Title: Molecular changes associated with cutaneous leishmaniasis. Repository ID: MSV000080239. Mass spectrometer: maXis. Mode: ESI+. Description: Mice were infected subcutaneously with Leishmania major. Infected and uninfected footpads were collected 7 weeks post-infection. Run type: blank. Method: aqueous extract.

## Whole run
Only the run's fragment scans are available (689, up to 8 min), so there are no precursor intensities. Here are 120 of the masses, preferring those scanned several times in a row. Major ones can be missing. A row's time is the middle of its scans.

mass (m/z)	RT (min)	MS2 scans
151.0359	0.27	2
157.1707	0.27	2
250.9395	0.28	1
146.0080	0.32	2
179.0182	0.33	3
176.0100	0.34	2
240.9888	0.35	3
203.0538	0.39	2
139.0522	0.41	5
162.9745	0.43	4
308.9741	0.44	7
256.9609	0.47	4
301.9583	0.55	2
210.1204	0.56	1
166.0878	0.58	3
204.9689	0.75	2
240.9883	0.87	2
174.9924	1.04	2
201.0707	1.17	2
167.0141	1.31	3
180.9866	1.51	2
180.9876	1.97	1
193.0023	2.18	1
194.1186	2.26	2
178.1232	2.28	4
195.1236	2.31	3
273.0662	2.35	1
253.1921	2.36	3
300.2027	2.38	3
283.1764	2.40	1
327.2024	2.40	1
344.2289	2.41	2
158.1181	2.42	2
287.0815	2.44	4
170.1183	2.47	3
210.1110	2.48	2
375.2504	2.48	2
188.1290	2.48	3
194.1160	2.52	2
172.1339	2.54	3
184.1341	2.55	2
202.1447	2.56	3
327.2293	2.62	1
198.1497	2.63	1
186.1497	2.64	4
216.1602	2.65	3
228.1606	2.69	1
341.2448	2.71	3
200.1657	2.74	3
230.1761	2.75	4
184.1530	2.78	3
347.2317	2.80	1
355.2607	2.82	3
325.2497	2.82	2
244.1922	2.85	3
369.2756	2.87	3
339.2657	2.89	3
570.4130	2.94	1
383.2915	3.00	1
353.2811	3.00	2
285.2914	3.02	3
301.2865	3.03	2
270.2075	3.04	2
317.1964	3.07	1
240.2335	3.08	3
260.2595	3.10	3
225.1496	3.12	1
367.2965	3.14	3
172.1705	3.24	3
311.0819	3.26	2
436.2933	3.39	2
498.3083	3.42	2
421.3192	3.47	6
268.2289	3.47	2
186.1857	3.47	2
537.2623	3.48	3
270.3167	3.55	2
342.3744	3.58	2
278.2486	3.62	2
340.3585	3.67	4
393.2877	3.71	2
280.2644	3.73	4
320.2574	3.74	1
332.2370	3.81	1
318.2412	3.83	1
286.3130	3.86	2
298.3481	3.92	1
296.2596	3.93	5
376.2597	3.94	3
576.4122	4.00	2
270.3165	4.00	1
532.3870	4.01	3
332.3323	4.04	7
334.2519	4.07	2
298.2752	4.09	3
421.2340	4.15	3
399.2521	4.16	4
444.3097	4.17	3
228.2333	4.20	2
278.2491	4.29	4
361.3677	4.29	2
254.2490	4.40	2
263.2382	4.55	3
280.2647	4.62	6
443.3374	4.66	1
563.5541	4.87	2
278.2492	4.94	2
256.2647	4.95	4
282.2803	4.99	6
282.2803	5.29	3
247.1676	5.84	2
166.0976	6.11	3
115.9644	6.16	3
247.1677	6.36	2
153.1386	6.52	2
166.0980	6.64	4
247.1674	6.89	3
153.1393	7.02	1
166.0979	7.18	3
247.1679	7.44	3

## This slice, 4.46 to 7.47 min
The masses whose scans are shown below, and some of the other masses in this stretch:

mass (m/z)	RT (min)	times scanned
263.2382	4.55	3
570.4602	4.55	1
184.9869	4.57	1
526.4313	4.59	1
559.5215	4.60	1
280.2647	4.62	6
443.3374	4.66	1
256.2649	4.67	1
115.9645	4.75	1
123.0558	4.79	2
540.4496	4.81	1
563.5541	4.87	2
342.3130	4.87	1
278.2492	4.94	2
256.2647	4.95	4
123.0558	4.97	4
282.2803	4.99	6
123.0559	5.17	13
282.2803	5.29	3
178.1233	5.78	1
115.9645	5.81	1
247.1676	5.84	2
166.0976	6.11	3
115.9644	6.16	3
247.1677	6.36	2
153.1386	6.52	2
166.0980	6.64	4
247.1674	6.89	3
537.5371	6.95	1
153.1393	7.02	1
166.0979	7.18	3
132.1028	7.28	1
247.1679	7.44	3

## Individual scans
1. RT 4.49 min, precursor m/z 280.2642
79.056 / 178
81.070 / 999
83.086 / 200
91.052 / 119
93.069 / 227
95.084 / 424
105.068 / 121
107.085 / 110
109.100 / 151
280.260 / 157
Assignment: Composition C18H34NO+; not identified further.
Peaks:
  79.056: C6H7+
  81.070: C6H9+
  83.086: C6H11+
  93.069: C7H9+
  95.084: C7H11+
  107.085: C8H11+
  109.100: C8H13+

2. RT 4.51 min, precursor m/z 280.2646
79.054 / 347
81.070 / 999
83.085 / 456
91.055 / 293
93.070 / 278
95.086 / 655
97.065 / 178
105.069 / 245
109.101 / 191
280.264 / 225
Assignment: Composition C18H34NO+; not identified further.
Peaks:
  79.054: C6H7+
  81.070: C6H9+
  83.085: C6H11+
  91.055: C7H7+
  93.070: C7H9+
  95.086: C7H11+
  97.065: C6H9O+
  105.069: C8H9+
  109.101: C8H13+
  280.264: C18H34NO+ (precursor)

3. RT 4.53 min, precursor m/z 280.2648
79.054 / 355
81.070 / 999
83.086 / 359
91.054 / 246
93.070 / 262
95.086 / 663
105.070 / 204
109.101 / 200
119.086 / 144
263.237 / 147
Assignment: Composition C18H34NO+; not identified further.
Peaks:
  79.054: C6H7+
  81.070: C6H9+
  83.086: C6H11+
  91.054: C7H7+
  93.070: C7H9+
  95.086: C7H11+
  105.070: C8H9+
  109.101: C8H13+
  119.086: C9H11+
  263.237: C18H31O+

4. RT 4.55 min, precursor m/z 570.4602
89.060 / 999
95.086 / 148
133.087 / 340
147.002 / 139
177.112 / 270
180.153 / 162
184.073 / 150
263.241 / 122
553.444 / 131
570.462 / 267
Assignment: By mass alone: 89.060 C4H9O2+.

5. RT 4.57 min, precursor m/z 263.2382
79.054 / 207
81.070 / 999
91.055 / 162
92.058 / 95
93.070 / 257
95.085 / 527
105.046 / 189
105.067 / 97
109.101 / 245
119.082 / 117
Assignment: Composition C18H31O+; not identified further.
Peaks:
  79.054: C6H7+
  81.070: C6H9+
  91.055: C7H7+
  93.070: C7H9+
  95.085: C7H11+
  109.101: C8H13+

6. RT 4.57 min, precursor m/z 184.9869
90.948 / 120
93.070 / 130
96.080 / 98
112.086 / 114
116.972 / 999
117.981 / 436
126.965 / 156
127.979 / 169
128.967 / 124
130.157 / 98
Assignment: Reads as inorganic or metal-containing ion.

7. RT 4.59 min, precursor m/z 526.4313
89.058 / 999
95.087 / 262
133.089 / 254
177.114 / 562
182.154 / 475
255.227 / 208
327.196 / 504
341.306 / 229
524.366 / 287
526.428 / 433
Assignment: By mass alone: 95.087 C7H11+, 89.058 C4H9O2+.

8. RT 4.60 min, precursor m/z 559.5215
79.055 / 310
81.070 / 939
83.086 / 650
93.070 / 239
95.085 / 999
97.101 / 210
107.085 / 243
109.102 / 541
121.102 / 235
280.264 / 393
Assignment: Composition C36H67N2O2+; not identified further.
Peaks:
  79.055: C6H7+
  81.070: C6H9+
  83.086: C6H11+
  93.070: C7H9+
  95.085: C7H11+
  97.101: C7H13+
  107.085: C8H11+
  109.102: C8H13+
  121.102: C9H13+
  280.264: C18H34NO+

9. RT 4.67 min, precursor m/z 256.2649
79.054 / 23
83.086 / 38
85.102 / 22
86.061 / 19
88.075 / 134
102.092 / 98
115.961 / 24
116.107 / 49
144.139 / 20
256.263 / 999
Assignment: [M+H]+ of C16H33NO; probably Palmitamide, CCCCCCCCCCCCCCCC(N)=O or a near isomer. Class: Fatty Acyls.
Peaks:
  79.054: C6H7+
  83.086: C6H11+
  85.102: C6H13+
  86.061: C4H8NO+
  88.075: C4H10NO+
  102.092: C5H12NO+
  116.107: C6H14NO+
  144.139: C8H18NO+
  256.263: C16H34NO+ (precursor)

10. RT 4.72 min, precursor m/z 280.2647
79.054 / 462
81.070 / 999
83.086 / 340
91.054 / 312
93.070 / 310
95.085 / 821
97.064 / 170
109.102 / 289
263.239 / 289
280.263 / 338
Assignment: Composition C18H34NO+; not identified further.
Peaks:
  79.054: C6H7+
  81.070: C6H9+
  83.086: C6H11+
  91.054: C7H7+
  93.070: C7H9+
  95.085: C7H11+
  97.064: C6H9O+
  109.102: C8H13+
  263.239: C18H31O+
  280.263: C18H34NO+ (precursor)

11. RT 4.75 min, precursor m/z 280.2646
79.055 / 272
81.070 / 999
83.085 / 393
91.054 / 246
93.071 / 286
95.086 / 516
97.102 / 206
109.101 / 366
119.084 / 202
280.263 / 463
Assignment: Likely the lipid FA 18:2 amide (C18H33NO, [M+H]+).
Peaks:
  79.055: C6H7+
  81.070: C6H9+
  83.085: C6H11+
  91.054: C7H7+
  93.071: C7H9+
  95.086: C7H11+
  97.102: C7H13+
  109.101: C8H13+
  119.084: C9H11+
  280.263: C18H34NO+ (precursor)

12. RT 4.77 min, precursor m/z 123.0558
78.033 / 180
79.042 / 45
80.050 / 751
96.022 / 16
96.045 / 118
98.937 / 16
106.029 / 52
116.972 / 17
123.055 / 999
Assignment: [M+H]+ of C6H6N2O, probably Nicotinamide, NC(=O)c1cccnc1. Class: Pyridines and derivatives.
Peaks:
  78.033: C5H4N+
  80.050: C5H6N+
  96.045: C5H6NO+
  106.029: C6H4NO+
  123.055: C6H7N2O+ (precursor)
Structure candidates for C6H6N2O [M+H]+, most likely first:
  Nicotinamide, NC(=O)c1cccnc1 0.90
  something else 0.10

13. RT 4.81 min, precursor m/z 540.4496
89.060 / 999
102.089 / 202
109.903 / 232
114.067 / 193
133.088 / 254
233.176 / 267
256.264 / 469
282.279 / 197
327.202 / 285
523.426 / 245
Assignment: Losses from the precursor: NH3 to 523.426. By mass alone: 89.060 C4H9O2+.

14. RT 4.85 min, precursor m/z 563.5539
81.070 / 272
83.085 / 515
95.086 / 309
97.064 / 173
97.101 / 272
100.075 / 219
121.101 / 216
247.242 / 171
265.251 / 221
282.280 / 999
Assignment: Composition C36H71N2O2+; not identified further. Class: Fatty Acyls.
Peaks:
  81.070: C6H9+
  83.085: C6H11+
  95.086: C7H11+
  97.064: C6H9O+
  97.101: C7H13+
  100.075: C5H10NO+
  121.101: C9H13+
  247.242: C18H31+
  265.251: C18H33O+
  282.280: C18H36NO+

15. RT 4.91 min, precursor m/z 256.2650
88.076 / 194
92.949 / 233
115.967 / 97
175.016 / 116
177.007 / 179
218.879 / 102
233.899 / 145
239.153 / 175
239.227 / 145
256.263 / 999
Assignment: Tentative composition C16H34NO+. This scan alone may not settle the call.

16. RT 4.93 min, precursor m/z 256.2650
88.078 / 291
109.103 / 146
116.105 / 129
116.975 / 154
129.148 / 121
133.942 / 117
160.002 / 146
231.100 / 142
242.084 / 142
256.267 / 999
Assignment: Tentative composition C16H34NO+. This scan alone may not settle the call. Much of the strong signal is not assigned to this ion.

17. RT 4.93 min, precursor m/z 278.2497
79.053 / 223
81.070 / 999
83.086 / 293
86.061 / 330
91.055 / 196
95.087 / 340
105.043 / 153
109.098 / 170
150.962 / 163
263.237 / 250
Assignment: Tentative composition C18H32NO+.
Peaks:
  79.053: C6H7+
  81.070: C6H9+
  83.086: C6H11+
  86.061: C4H8NO+
  91.055: C7H7+
  95.087: C7H11+

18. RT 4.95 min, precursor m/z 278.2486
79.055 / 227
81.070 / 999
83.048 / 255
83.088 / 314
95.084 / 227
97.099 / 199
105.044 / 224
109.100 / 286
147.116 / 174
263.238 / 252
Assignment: No confident match or formula.

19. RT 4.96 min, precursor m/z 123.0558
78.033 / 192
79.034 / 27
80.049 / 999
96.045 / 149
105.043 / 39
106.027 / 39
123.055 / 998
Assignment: [M+H]+ of C6H6N2O, probably Nicotinamide, NC(=O)c1cccnc1. Class: Pyridines and derivatives.
Peaks:
  78.033: C5H4N+
  80.049: C5H6N+
  96.045: C5H6NO+
  123.055: C6H7N2O+ (precursor)
Structure candidates for C6H6N2O [M+H]+, most likely first:
  Nicotinamide, NC(=O)c1cccnc1 0.89
  something else 0.11

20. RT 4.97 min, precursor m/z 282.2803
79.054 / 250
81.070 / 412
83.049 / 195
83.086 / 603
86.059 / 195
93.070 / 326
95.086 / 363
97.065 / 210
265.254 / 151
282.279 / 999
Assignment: A weak lead: FA 18:1 amide, C18H35NO, [M+H]+.
Peaks:
  79.054: C6H7+
  81.070: C6H9+
  83.049: C5H7O+
  83.086: C6H11+
  86.059: C4H8NO+
  93.070: C7H9+
  95.086: C7H11+
  97.065: C6H9O+
  265.254: C18H33O+
  282.279: C18H36NO+ (precursor)

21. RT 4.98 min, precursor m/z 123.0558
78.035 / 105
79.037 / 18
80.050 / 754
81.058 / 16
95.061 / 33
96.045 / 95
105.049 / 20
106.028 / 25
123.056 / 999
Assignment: [M+H]+ of C6H6N2O, probably Nicotinamide, NC(=O)c1cccnc1. Class: Pyridines and derivatives.
Peaks:
  78.035: C5H4N+
  80.050: C5H6N+
  95.061: C5H7N2+
  96.045: C5H6NO+
  123.056: C6H7N2O+ (precursor)
Structure candidates for C6H6N2O [M+H]+, most likely first:
  Nicotinamide, NC(=O)c1cccnc1 0.89
  something else 0.11

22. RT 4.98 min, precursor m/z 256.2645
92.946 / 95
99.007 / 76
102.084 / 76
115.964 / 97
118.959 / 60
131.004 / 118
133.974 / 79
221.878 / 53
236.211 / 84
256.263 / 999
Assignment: Tentative composition C16H34NO+. This scan alone may not settle the call.

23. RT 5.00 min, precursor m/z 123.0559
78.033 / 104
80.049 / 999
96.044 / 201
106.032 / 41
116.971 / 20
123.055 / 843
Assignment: [M+H]+ of C6H6N2O, probably Nicotinamide, NC(=O)c1cccnc1. Class: Pyridines and derivatives.
Peaks:
  78.033: C5H4N+
  80.049: C5H6N+
  96.044: C5H6NO+
  123.055: C6H7N2O+ (precursor)
Structure candidates for C6H6N2O [M+H]+, most likely first:
  Nicotinamide, NC(=O)c1cccnc1 0.90
  something else 0.10

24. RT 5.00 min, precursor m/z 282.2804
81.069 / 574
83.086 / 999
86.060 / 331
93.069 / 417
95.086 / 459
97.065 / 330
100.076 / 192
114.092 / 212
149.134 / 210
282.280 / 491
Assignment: A weak lead: FA 18:1 amide, C18H35NO, [M+H]+.
Peaks:
  81.069: C6H9+
  83.086: C6H11+
  86.060: C4H8NO+
  93.069: C7H9+
  95.086: C7H11+
  97.065: C6H9O+
  100.076: C5H10NO+
  114.092: C6H12NO+
  149.134: C11H17+
  282.280: C18H36NO+ (precursor)

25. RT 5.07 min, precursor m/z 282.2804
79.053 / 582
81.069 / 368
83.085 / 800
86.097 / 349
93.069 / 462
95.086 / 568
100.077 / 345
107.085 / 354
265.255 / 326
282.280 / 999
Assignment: Composition C18H36NO+; not identified further.
Peaks:
  79.053: C6H7+
  81.069: C6H9+
  83.085: C6H11+
  86.097: C5H12N+
  93.069: C7H9+
  95.086: C7H11+
  100.077: C5H10NO+
  107.085: C8H11+
  265.255: C18H33O+
  282.280: C18H36NO+ (precursor)

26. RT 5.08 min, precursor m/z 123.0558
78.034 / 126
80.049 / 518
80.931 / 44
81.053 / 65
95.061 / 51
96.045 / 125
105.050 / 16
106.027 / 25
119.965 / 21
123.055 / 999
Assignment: [M+H]+ of C6H6N2O, probably Nicotinamide, NC(=O)c1cccnc1. Class: Pyridines and derivatives.
Peaks:
  78.034: C5H4N+
  80.049: C5H6N+
  95.061: C5H7N2+
  96.045: C5H6NO+
  106.027: C6H4NO+
  123.055: C6H7N2O+ (precursor)
Structure candidates for C6H6N2O [M+H]+, most likely first:
  Nicotinamide, NC(=O)c1cccnc1 0.90
  something else 0.10

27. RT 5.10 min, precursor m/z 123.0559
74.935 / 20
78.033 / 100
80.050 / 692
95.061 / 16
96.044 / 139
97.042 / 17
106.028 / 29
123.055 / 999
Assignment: [M+H]+ of C6H6N2O, probably Nicotinamide, NC(=O)c1cccnc1. Class: Pyridines and derivatives.
Peaks:
  78.033: C5H4N+
  80.050: C5H6N+
  96.044: C5H6NO+
  106.028: C6H4NO+
  123.055: C6H7N2O+ (precursor)
Structure candidates for C6H6N2O [M+H]+, most likely first:
  Nicotinamide, NC(=O)c1cccnc1 0.89
  something else 0.11

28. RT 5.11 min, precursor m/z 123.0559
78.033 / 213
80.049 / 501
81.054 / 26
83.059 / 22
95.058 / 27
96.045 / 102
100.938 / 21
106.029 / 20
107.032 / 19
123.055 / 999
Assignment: [M+H]+ of C6H6N2O, probably Nicotinamide, NC(=O)c1cccnc1. Class: Pyridines and derivatives.
Peaks:
  78.033: C5H4N+
  80.049: C5H6N+
  96.045: C5H6NO+
  106.029: C6H4NO+
  123.055: C6H7N2O+ (precursor)
Structure candidates for C6H6N2O [M+H]+, most likely first:
  Nicotinamide, NC(=O)c1cccnc1 0.89
  something else 0.11

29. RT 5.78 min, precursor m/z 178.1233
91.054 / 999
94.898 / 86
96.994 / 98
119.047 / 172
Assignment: Composition C11H16NO+; not identified further.
Peaks:
  91.054: C7H7+

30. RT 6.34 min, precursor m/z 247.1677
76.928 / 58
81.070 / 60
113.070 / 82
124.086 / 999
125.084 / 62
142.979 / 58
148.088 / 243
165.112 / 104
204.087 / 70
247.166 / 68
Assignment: Composition C12H19N6+; not identified further.
Peaks:
  81.070: C6H9+
  124.086: C6H10N3+
  125.084: C5H9N4+
  148.088: C8H10N3+
  165.112: C8H13N4+
  247.166: C12H19N6+ (precursor)

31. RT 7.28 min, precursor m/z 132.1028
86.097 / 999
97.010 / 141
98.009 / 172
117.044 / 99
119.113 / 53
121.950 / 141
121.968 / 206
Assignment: [M+H]+ of C6H13NO2; a weak lead is Leucine, CC(C)CC(N)C(=O)O or something close to it. Class: Carboxylic acids and derivatives.
Peaks:
  86.097: C5H12N+

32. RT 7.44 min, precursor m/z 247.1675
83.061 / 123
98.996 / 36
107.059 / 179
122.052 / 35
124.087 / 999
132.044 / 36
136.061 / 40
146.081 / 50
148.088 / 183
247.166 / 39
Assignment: Tentative composition C12H19N6+.
Peaks:
  83.061: C4H7N2+
  107.059: C6H7N2+
  124.087: C6H10N3+
  148.088: C8H10N3+
  247.166: C12H19N6+ (precursor)

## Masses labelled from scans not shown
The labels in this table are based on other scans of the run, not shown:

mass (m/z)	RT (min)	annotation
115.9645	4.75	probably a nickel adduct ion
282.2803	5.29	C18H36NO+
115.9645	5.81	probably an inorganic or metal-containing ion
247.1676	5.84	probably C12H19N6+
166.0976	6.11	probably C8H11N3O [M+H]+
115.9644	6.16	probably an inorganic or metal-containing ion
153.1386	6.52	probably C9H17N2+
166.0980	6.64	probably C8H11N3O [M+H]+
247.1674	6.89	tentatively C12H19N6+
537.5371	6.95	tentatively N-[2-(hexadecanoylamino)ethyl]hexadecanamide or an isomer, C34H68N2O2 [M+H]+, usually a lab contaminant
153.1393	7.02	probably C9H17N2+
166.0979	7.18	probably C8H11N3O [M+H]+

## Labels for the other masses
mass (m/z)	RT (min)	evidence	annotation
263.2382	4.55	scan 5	C18H31O+
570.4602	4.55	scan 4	unassigned
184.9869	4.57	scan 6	probably an inorganic or metal-containing ion
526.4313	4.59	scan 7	unassigned
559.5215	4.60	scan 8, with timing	probably [2M+H]+ of the molecule that gives 280.2647 (likely FA 18:2 amide)
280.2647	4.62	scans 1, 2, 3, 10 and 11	likely FA 18:2 amide, C18H33NO [M+H]+
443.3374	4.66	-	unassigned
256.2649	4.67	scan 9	likely Palmitamide or an isomer, C16H33NO [M+H]+, usually a lab contaminant
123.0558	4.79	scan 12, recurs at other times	likely Nicotinamide, C6H6N2O [M+H]+ (perhaps background, or a peak's tail)
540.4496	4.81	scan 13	unassigned
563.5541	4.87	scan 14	C36H71N2O2+
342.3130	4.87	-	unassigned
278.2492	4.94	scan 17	tentatively C18H32NO+
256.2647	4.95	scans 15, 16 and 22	tentatively C16H34NO+
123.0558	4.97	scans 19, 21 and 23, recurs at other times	likely Nicotinamide, C6H6N2O [M+H]+ (perhaps background, or a peak's tail)
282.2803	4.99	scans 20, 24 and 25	tentatively FA 18:1 amide, C18H35NO [M+H]+, usually a lab contaminant
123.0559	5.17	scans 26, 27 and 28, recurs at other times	likely Nicotinamide, C6H6N2O [M+H]+ (perhaps background, or a peak's tail)
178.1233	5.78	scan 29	C11H16NO+
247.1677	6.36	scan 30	C12H19N6+
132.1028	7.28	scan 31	tentatively Leucine or an isomer, C6H13NO2 [M+H]+
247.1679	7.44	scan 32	tentatively C12H19N6+

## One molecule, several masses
- At 4.62 min, 2 masses probably come from one molecule, likely FA 18:2 amide (C18H33NO): 280.2647 [M+H]+ and 559.5215 [2M+H]+.